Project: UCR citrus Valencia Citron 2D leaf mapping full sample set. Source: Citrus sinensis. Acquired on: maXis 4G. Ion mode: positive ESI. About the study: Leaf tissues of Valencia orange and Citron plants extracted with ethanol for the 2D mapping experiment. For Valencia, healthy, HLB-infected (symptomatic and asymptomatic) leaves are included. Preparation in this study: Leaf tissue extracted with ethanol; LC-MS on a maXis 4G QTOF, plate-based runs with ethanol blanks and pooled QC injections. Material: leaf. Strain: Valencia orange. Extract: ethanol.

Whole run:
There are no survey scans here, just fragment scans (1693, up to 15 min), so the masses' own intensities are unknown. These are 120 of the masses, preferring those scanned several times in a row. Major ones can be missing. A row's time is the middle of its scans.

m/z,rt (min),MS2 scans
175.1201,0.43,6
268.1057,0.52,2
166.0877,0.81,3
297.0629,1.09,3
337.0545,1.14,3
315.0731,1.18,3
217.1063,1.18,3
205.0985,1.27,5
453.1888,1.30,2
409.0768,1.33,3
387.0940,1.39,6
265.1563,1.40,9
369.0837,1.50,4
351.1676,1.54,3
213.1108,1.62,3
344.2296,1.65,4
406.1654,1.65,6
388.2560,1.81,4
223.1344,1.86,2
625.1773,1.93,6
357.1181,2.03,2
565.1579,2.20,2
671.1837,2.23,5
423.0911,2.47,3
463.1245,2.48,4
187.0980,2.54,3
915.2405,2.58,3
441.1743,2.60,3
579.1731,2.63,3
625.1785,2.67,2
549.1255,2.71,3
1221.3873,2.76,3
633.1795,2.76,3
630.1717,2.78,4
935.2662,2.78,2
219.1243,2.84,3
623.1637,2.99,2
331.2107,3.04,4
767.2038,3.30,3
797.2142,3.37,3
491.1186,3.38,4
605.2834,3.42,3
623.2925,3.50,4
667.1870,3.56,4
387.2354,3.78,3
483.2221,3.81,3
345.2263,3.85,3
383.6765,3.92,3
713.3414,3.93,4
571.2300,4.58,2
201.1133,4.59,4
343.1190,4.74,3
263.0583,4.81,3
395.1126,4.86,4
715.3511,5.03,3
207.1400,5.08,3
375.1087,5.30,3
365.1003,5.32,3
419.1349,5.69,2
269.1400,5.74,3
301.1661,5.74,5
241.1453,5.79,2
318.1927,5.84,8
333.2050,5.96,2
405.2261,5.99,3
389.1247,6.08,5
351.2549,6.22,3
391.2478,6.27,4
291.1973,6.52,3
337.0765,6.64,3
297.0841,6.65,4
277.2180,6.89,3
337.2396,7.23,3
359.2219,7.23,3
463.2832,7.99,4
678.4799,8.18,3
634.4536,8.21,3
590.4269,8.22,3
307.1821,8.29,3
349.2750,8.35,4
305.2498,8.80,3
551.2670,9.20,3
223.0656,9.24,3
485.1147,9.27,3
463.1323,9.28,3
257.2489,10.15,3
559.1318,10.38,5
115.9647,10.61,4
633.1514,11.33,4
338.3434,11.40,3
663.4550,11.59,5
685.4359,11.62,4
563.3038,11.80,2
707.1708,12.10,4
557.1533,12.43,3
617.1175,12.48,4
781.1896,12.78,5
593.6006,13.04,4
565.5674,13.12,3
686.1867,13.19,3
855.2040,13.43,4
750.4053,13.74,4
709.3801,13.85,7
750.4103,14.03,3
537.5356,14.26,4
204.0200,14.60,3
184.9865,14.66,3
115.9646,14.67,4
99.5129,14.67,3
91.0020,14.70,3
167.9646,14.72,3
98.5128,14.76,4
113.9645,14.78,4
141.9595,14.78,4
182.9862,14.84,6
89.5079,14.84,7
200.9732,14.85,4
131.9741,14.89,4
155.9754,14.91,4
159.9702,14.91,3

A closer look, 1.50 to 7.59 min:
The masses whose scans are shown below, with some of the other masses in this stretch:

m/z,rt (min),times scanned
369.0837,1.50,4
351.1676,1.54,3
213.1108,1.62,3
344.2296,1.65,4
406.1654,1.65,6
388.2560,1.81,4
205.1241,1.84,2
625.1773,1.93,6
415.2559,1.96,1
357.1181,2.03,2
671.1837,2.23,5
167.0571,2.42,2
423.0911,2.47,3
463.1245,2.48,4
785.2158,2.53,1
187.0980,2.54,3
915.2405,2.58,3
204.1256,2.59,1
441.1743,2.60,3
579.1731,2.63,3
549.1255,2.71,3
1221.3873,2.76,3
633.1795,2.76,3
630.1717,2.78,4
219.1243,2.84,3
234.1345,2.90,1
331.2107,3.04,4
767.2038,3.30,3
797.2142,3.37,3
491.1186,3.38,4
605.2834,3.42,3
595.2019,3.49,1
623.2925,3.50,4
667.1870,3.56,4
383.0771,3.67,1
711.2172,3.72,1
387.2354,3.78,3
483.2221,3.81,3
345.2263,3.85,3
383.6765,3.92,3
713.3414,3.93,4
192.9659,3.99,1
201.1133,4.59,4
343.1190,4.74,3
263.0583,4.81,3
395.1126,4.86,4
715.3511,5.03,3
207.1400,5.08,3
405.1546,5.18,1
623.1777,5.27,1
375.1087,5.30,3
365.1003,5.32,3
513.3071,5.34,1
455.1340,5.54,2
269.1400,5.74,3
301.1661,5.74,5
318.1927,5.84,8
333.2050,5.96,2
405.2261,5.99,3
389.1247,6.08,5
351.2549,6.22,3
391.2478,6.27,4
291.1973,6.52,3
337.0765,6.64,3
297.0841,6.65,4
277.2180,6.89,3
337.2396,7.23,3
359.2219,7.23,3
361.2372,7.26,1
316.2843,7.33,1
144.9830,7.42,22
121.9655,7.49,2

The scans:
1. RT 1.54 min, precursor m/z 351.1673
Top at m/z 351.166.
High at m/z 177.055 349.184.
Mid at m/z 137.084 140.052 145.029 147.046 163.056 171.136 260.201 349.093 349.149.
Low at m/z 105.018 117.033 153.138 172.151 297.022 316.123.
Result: Ion formula probably C16H23N4O5+.

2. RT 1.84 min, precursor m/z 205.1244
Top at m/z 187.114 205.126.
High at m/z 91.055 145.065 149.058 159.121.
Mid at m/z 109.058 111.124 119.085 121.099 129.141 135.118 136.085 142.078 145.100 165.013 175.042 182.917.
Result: Unknown.

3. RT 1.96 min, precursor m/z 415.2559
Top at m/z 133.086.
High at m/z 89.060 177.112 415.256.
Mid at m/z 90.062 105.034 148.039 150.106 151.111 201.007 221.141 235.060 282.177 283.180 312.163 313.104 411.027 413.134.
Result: [M+H]+ of C18H38O10, probably Nonaethylene glycol, OCCOCCOCCOCCOCCOCCOCCOCCOCCO.
Annotated peaks: 415.256 = C18H39O10+ (precursor); 177.112 = C8H17O4+ (*CCOCCOCCOCCO); 151.111 = C10H15O+; 133.086 = C6H13O3+ (*CCOCCOCCO); 105.034 = C7H5O+; 89.060 = C4H9O2+ (*CCOCCO)
Possible structures for C18H38O10 [M+H]+ (probability): Nonaethylene glycol, OCCOCCOCCOCCOCCOCCOCCOCCOCCO 81%; OCCOCCOCCOCC(COCCO)COCCOCCOCCO 6%; COCOCOCCCOCOCCCOCOCCCOCCOCCO 4%; none of these 9%

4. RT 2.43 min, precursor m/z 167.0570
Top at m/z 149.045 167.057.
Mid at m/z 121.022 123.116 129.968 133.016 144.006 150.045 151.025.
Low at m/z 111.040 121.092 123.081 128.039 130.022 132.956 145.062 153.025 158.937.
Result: Losses from the precursor: H2O to 149.045. Candidate ion formulas, none certain: C6H7N4O2+ 0.52. If right, neutral C6H6N4O2, [M+H]+. Under C6H7N4O2+: assigned ions: 151.025 C5H3N4O2+, 149.045 C6H5N4O+.

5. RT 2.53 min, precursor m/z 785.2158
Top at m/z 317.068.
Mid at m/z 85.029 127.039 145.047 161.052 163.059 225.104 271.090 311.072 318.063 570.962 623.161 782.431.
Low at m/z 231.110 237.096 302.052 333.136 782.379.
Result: The ion is C34H41O21+. A better scan would help confirm this.

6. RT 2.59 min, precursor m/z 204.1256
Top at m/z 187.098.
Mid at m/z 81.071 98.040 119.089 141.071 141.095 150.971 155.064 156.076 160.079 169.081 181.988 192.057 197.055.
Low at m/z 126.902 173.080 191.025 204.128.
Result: Losses from the precursor: NH3 to 187.098.

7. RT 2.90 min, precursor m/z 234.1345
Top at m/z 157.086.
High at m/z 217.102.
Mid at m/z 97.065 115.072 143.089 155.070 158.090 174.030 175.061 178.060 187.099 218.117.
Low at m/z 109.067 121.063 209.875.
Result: C10H20NO5+; most likely C10H16O5 as [M+NH4]+. No structure assigned. A better scan would help confirm this.
Annotated peaks: 175.061 = C7H11O5+; 157.086 = C8H13O3+; 155.070 = C8H11O3+; 97.065 = C6H9O+

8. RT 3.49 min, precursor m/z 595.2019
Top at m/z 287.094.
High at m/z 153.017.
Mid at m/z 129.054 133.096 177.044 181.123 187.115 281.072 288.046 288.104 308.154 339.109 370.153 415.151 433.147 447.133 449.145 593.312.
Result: C28H35O14+; most likely C28H34O14 as [M+H]+. No structure assigned.

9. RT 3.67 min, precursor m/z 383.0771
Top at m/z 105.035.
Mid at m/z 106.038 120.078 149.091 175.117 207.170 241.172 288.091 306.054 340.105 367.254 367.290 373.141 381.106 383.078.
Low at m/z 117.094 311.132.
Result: Candidate ion formulas, none certain: C17H15F3N2O3P+ 0.16.

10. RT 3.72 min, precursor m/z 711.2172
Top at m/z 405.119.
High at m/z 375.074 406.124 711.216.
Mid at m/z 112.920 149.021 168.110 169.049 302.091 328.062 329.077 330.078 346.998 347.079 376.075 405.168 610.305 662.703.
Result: Ion formula probably C32H39O18+.
Annotated peaks: 711.216 = C32H39O18+ (precursor); 405.168 = C25H25O5+; 405.119 = C20H21O9+; 375.074 = C11H19O14+; 347.079 = C10H19O13+; 169.049 = C8H9O4+

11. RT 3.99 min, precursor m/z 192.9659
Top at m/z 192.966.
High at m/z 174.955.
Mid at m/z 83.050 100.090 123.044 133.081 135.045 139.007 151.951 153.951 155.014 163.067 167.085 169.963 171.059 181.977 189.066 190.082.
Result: Losses from the precursor: H2O to 174.955.

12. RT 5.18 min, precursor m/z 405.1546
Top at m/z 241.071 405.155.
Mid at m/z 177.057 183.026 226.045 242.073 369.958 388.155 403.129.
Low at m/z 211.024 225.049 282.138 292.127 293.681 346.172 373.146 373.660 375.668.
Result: Ion formula probably C21H25O8+.
Annotated peaks: 405.155 = C21H25O8+ (precursor); 241.071 = C11H13O6+; 211.024 = C9H7O6+
Possible structures for C21H24O8 [M+H]+ (probability): COc1ccc(C=CC(=O)c2c(O)c(OC)c(OC)c(OC)c2OC)c(OC)c1 15%; none of these 85%

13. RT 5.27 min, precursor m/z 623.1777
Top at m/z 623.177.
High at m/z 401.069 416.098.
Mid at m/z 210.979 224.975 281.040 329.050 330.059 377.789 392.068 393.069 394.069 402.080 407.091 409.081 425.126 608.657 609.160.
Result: Candidate ion formulas, none certain: C24H35N2O15S+ 0.22.

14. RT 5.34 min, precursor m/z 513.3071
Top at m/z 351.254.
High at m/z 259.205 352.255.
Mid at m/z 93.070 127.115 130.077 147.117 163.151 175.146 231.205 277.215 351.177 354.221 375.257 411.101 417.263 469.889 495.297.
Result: Ion formula probably C27H45O9+.
Annotated peaks: 417.263 = C25H37O5+; 351.254 = C21H35O4+; 277.215 = C18H29O2+; 259.205 = C18H27O+; 147.117 = C11H15+; 93.070 = C7H9+

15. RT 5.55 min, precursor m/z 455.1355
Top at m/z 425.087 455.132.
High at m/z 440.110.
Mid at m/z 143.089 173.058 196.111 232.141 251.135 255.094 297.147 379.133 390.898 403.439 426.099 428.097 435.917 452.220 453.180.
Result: Ion formula probably C22H24NaO9+. A better scan would help confirm this.

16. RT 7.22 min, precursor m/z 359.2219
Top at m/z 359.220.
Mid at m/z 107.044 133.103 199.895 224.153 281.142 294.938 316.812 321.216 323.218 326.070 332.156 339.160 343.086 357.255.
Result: Ion formula probably C20H32NaO4+. A better scan would help confirm this.

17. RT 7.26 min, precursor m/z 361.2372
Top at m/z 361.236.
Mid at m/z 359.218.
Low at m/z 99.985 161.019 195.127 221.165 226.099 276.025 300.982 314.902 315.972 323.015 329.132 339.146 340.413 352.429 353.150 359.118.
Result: Ion formula probably C20H34NaO4+. A better scan would help confirm this.

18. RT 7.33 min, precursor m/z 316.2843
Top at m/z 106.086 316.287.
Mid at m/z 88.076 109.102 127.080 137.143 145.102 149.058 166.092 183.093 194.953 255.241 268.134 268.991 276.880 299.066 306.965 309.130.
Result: No confident match or formula.

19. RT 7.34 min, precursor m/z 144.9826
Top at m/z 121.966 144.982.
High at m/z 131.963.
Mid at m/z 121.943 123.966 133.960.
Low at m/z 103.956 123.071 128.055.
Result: Reads as inorganic or metal-containing ion.

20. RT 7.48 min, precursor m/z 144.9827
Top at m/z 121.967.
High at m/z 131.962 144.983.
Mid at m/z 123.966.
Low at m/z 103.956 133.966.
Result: Reads as inorganic or metal-containing ion.

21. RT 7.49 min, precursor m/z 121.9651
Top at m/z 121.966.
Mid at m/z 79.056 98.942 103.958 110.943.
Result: Reads as inorganic or metal-containing ion.

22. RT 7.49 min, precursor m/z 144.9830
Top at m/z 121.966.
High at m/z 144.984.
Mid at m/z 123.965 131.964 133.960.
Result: Reads as inorganic or metal-containing ion.

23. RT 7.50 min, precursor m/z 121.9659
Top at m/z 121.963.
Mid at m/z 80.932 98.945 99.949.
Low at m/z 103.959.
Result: Reads as inorganic or metal-containing ion.

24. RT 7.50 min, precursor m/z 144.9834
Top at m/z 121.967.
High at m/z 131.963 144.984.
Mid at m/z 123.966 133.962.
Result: Reads as inorganic or metal-containing ion.

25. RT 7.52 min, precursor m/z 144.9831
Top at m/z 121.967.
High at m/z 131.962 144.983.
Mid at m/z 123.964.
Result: Reads as inorganic or metal-containing ion.

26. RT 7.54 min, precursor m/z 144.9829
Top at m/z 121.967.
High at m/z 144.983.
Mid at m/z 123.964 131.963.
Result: Reads as inorganic or metal-containing ion.

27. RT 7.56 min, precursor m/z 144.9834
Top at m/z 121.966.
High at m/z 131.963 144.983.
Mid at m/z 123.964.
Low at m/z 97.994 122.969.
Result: Reads as inorganic or metal-containing ion.

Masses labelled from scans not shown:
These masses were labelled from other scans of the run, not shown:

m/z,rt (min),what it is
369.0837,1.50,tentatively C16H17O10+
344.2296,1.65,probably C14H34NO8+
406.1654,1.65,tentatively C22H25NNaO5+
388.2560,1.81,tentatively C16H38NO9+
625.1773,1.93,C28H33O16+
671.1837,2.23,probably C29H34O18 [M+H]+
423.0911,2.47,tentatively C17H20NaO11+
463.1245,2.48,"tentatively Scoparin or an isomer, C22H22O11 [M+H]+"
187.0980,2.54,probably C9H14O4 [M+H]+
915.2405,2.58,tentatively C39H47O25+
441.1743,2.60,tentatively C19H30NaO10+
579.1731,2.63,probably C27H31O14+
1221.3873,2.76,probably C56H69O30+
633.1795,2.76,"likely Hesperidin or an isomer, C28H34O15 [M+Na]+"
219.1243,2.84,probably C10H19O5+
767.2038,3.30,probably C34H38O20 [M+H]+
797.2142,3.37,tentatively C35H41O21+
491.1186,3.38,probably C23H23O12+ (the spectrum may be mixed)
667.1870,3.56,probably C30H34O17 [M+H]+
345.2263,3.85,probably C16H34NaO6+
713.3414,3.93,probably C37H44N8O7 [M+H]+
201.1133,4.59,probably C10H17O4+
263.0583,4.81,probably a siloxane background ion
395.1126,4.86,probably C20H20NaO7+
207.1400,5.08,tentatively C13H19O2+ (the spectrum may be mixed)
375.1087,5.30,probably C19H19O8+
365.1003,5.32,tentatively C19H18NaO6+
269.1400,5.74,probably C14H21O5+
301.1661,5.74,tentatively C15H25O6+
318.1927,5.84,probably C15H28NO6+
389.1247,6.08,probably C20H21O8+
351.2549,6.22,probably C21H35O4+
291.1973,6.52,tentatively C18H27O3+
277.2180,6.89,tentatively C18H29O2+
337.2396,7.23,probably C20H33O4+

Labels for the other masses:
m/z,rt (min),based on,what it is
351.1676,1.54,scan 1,tentatively C16H23N4O5+
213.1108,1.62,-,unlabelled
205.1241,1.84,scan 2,unlabelled
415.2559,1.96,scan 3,"likely Nonaethylene glycol, C18H38O10 [M+H]+, usually a lab contaminant"
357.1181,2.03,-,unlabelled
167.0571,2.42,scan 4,unlabelled
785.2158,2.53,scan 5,probably C34H41O21+
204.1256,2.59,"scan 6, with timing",probably [M+NH4]+ of the molecule that gives 187.0980 (C9H14O4)
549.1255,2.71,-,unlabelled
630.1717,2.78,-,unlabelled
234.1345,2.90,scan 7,probably C10H16O5 [M+NH4]+
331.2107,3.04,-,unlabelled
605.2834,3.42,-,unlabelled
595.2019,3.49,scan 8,probably C28H34O14 [M+H]+
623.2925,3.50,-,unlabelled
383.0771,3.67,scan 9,unlabelled
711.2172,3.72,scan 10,tentatively C32H39O18+
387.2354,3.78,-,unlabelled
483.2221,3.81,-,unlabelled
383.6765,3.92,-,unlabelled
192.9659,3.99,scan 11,unlabelled
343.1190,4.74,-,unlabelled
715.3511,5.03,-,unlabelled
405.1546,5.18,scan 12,tentatively C21H25O8+
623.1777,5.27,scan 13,unlabelled
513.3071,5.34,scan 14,tentatively C27H45O9+
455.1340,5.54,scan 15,tentatively C22H24NaO9+
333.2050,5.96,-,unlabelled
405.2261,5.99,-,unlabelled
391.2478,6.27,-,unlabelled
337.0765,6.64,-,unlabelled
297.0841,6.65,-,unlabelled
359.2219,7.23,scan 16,tentatively C20H32NaO4+
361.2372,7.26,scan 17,tentatively C20H34NaO4+
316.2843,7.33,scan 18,unlabelled
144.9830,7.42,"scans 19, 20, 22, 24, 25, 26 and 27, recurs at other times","probably an inorganic or metal-containing ion (perhaps background, or a peak's tail)"
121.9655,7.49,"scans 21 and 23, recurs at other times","probably an inorganic or metal-containing ion (perhaps background, or a peak's tail)"

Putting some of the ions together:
- At 2.54 min, 2 masses probably come from one molecule, C9H14O4: 187.0980 [M+H]+ and 204.1256 [M+NH4]+.